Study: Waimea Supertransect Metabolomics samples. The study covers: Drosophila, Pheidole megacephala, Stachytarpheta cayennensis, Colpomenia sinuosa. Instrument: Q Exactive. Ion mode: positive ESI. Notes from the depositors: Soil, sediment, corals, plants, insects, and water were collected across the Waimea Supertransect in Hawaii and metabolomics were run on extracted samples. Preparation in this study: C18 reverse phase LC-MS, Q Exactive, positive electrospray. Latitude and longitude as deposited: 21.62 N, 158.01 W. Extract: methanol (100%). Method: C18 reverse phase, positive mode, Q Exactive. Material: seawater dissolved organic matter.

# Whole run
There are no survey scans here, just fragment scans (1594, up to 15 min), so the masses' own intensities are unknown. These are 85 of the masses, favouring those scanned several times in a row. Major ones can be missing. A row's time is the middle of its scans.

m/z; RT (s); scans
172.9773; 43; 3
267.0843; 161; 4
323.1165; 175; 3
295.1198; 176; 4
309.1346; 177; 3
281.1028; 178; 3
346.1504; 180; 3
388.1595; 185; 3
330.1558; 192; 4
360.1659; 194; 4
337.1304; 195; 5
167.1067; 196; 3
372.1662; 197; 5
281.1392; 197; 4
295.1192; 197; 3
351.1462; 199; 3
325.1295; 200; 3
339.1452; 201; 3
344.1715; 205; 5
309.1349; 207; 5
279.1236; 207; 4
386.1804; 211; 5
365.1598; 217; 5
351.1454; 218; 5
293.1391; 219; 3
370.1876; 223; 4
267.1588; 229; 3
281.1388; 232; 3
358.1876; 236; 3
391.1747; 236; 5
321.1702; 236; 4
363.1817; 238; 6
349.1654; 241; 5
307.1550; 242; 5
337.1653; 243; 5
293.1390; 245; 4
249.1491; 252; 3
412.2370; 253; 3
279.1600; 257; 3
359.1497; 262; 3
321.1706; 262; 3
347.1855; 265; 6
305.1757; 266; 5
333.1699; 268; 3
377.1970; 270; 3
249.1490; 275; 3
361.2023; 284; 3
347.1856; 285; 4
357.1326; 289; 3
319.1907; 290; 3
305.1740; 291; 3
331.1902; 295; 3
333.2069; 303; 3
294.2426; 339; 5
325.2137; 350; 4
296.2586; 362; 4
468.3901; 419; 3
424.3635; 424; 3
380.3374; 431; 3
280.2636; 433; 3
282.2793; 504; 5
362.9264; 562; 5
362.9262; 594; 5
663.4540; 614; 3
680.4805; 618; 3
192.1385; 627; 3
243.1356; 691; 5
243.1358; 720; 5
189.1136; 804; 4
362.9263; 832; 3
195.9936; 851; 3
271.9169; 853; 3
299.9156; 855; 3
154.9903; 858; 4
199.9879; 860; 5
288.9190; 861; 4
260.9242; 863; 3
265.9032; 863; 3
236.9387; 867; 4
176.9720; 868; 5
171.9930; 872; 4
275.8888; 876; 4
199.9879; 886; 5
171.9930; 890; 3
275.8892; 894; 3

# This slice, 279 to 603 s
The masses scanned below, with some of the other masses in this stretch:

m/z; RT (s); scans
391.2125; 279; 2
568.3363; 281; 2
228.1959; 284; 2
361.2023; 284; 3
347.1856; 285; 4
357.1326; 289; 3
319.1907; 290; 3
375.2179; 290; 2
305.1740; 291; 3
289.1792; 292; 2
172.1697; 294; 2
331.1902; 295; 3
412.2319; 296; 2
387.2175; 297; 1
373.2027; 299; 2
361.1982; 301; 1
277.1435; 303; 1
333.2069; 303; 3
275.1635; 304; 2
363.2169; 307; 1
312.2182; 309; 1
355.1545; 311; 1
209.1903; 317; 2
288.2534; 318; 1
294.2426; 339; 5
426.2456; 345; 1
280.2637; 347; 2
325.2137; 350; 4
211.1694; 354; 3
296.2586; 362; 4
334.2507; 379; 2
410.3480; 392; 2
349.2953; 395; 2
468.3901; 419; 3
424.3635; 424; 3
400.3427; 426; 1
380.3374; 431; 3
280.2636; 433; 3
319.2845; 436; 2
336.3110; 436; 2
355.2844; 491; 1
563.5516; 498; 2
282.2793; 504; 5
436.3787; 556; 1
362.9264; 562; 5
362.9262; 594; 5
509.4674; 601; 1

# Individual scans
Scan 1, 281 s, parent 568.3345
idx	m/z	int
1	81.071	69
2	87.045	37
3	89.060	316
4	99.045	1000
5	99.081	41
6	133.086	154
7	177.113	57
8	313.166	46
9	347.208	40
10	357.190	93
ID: Ion C26H50NO12+, likely [M+NH4]+ of C26H46O12; structure open. Likely class: Carboxylic acids and derivatives.
Peaks:
81.071: C6H9+
89.060: C4H9O2+
99.045: C5H7O2+
99.081: C6H11O+
133.086: C6H13O3+
177.113: C8H17O4+
347.208: C17H31O7+

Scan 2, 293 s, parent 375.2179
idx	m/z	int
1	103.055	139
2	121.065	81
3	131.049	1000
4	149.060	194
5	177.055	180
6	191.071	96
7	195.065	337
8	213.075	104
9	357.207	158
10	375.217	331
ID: The ion is C22H31O5+.
Peaks:
103.055: C8H7+
121.065: C8H9O+
131.049: C9H7O+
149.060: C9H9O2+
177.055: C10H9O3+
191.071: C11H11O3+
195.065: C10H11O4+
357.207: C22H29O4+ (loss of H2O)
375.217: C22H31O5+ (precursor)

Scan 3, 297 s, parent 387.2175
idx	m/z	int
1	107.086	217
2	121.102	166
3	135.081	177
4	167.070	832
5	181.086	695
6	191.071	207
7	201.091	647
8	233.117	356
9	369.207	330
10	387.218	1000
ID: The ion is C23H31O5+.
Peaks:
107.086: C8H11+
121.102: C9H13+
135.081: C9H11O+
167.070: C9H11O3+
181.086: C10H13O3+
191.071: C11H11O3+
201.091: C13H13O2+
233.117: C14H17O3+
369.207: C23H29O4+ (loss of H2O)
387.218: C23H31O5+ (precursor)

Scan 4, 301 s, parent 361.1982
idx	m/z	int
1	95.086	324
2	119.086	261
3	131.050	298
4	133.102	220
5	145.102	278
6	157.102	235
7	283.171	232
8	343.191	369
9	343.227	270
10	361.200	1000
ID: The ion is C19H30NaO5+. This ion alone may not settle the call.
Peaks:
95.086: C7H11+
119.086: C9H11+
131.050: C9H7O+
133.102: C10H13+
145.102: C11H13+
157.102: C12H13+
283.171: C19H23O2+
343.191: C19H28NaO4+ (loss of H2O)
361.200: C19H30NaO5+ (precursor)

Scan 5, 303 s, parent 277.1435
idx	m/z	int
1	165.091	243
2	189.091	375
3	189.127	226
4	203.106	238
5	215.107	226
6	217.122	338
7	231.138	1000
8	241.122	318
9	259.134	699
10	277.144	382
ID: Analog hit: a known compound | CC(C(=O)O)=C1CCC2(C)CCC(=O)C(C)C2C1=O | [M+H]+ | delta +12.0000 | +C. Formula C16H20O4, [M+H]+. The scaffold is a hypothesis.
Peaks:
189.091: C12H13O2+ (loss of C4H8O2)
189.127: C13H17O+ (loss of C3H4O3)
203.106: C13H15O2+ (loss of C3H6O2)
217.122: C14H17O2+ (loss of C2H4O2)
231.138: C15H19O2+ (loss of CH2O2)
241.122: C16H17O2+ (loss of 2 H2O)
259.134: C16H19O3+ (loss of H2O)
277.144: C16H21O4+ (precursor)

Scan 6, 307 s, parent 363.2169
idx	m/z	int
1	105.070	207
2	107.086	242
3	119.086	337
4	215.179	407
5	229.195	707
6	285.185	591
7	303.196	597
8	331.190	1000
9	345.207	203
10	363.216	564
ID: Ion C21H31O5+, likely [M+H]+ of C21H30O5; structure open.
Peaks:
105.070: C8H9+
107.086: C8H11+
119.086: C9H11+
215.179: C16H23+
229.195: C17H25+
285.185: C19H25O2+ (loss of C2H6O3)
303.196: C19H27O3+ (loss of C2H4O2)
331.190: C20H27O4+ (loss of CH4O)
345.207: C21H29O4+ (loss of H2O)
363.216: C21H31O5+ (precursor)

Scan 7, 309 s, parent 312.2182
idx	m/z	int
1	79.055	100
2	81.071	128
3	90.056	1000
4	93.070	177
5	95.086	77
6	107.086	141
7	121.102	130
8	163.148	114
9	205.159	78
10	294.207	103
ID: The ion is C17H30NO4+. Likely class: Carboxylic acids and derivatives.
Peaks:
79.055: C6H7+
81.071: C6H9+
90.056: C3H8NO2+
93.070: C7H9+
95.086: C7H11+
107.086: C8H11+
121.102: C9H13+
163.148: C12H19+
205.159: C14H21O+
294.207: C17H28NO3+ (loss of H2O)

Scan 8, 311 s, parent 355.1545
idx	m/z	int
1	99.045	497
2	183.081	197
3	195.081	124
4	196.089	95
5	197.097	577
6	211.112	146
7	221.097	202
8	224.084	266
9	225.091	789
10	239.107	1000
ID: The ion is C21H23O5+.
Peaks:
99.045: C5H7O2+
183.081: C13H11O+
195.081: C14H11O+
197.097: C14H13O+
211.112: C15H15O+
221.097: C16H13O+
224.084: C15H12O2+•
225.091: C15H13O2+
239.107: C16H15O2+

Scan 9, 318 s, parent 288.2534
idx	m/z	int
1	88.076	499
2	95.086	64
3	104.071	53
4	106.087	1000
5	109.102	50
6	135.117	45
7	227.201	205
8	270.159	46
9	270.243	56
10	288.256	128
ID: Level 2: Lauryl diethanolamide | C16H33NO3 | [M+H]+ | OCCN(CCO)C(=O)CCCCCCCCCCC Chain, branch and double-bond positions are not determined.
Peaks:
88.076: C4H10NO+
95.086: C7H11+
106.087: C4H12NO2+
109.102: C8H13+
227.201: C14H27O2+ (loss of C2H7NO)
270.243: C16H32NO2+ (loss of H2O)
288.256: C16H34NO3+ (precursor)

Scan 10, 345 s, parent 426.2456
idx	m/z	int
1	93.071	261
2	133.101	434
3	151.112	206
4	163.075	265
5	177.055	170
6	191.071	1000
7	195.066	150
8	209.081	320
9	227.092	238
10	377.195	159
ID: Ion C22H36NO7+, likely [M+NH4]+ of C22H32O7; structure open. Likely class: Prenol lipids.
Peaks:
93.071: C7H9+
133.101: C10H13+
151.112: C10H15O+
163.075: C10H11O2+
177.055: C10H9O3+
191.071: C11H11O3+
195.066: C10H11O4+
209.081: C11H13O4+
227.092: C11H15O5+
377.195: C21H29O6+

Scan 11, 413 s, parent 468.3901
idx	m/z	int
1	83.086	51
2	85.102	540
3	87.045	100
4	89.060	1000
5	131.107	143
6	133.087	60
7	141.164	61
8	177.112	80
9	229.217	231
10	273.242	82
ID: Ion C24H54NO7+, likely [M+NH4]+ of C24H50O7; structure open. Likely class: Organooxygen compounds.
Peaks:
83.086: C6H11+
85.102: C6H13+
87.045: C4H7O2+
131.107: C7H15O2+
141.164: C10H21+
229.217: C14H29O2+

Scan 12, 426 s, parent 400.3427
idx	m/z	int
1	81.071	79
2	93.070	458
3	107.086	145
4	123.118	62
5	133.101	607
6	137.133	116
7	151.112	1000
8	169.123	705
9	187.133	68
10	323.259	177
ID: The ion is C23H46NO4+.
Peaks:
81.071: C6H9+
93.070: C7H9+
107.086: C8H11+
123.118: C9H15+
133.101: C10H13+
137.133: C10H17+
151.112: C10H15O+
169.123: C10H17O2+
187.133: C10H19O3+
323.259: C20H35O3+

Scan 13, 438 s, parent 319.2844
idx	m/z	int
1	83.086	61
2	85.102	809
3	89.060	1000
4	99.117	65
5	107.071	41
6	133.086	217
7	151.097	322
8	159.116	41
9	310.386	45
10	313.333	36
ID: The ion is C18H39O4+. Likely class: Organooxygen compounds.
Peaks:
83.086: C6H11+
85.102: C6H13+
99.117: C7H15+
107.071: C4H11O3+
151.097: C6H15O4+

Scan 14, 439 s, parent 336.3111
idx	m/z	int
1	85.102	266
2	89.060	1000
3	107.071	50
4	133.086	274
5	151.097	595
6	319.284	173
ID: Likely Triethylene Glycol Monododecyl Ether, CCCCCCCCCCCCOCCOCCOCCO or a close isomer (C18H38O4, [M+NH4]+).
Peaks:
85.102: C6H13+
107.071: C4H11O3+
151.097: C6H15O4+
319.284: C18H39O4+ (loss of NH3)

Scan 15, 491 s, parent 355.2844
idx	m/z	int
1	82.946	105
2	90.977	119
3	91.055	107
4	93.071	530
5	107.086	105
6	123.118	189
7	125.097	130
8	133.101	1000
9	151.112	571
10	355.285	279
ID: Ion C21H39O4+, likely [M+H]+ of C21H38O4; structure open.
Peaks:
91.055: C7H7+
93.071: C7H9+
107.086: C8H11+
123.118: C9H15+
125.097: C8H13O+
133.101: C10H13+
151.112: C10H15O+
355.285: C21H39O4+ (precursor)

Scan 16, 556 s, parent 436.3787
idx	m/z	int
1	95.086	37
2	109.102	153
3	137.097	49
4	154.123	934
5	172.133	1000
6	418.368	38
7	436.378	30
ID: Ion C27H50NO3+, likely [M+H]+ of C27H49NO3; structure open.
Peaks:
109.102: C8H13+
137.097: C9H13O+
154.123: C9H16NO+
172.133: C9H18NO2+
436.378: C27H50NO3+ (precursor)

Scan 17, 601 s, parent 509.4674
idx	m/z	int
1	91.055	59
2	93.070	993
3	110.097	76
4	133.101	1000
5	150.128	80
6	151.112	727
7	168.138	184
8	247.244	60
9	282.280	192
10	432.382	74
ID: Ion formula probably C31H61N2O3+. This ion alone may not settle the call.
Peaks:
91.055: C7H7+
93.070: C7H9+
110.097: C7H12N+
133.101: C10H13+
150.128: C10H16N+
151.112: C10H15O+
168.138: C10H18NO+
247.244: C18H31+
282.280: C18H36NO+

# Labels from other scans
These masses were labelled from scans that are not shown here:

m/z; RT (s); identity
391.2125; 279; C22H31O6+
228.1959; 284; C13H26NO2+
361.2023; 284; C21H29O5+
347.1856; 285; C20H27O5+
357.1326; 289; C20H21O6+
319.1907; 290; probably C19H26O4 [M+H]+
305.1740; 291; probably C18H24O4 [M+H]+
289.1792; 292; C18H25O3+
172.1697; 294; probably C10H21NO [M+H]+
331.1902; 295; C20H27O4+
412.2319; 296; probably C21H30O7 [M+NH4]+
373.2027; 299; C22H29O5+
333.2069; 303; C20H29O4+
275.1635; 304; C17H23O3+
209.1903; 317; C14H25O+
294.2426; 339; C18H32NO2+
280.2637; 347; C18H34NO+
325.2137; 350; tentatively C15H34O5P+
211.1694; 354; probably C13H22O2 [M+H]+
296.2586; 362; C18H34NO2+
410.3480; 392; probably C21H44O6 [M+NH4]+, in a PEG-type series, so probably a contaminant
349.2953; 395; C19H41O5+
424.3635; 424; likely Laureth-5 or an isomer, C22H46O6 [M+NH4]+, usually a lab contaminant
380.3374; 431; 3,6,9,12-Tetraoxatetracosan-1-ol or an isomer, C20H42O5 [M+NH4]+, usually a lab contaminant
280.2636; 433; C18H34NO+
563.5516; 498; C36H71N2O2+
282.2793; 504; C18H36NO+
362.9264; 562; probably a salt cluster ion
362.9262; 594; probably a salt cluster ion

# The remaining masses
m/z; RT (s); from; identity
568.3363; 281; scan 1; probably C26H46O12 [M+NH4]+
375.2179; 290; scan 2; C22H31O5+
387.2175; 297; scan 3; C23H31O5+
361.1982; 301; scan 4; probably C19H30NaO5+
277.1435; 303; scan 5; probably C16H20O4 [M+H]+
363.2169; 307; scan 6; probably C21H30O5 [M+H]+
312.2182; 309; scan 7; C17H30NO4+
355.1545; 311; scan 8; C21H23O5+
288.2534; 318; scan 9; putatively Lauryl diethanolamide or an isomer, C16H33NO3 [M+H]+, usually a lab contaminant
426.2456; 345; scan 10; probably C22H32O7 [M+NH4]+
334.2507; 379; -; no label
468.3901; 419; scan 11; probably C24H50O7 [M+NH4]+, in a PEG-type series, so probably a contaminant
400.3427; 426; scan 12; C23H46NO4+
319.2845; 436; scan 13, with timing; probably [M+H]+ of the molecule that gives 336.3110 (likely Triethylene Glycol Monododecyl Ether or an isomer), usually a lab contaminant
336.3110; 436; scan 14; likely Triethylene Glycol Monododecyl Ether or an isomer, C18H38O4 [M+NH4]+, usually a lab contaminant
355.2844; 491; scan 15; probably C21H38O4 [M+H]+
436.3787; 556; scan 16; probably C27H49NO3 [M+H]+
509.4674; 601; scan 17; tentatively C31H61N2O3+

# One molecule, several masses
- At 436 s, 2 masses probably come from one molecule, likely Triethylene Glycol Monododecyl Ether or an isomer (C18H38O4), usually a lab contaminant: 336.3110 [M+NH4]+ and 319.2845 [M+H]+.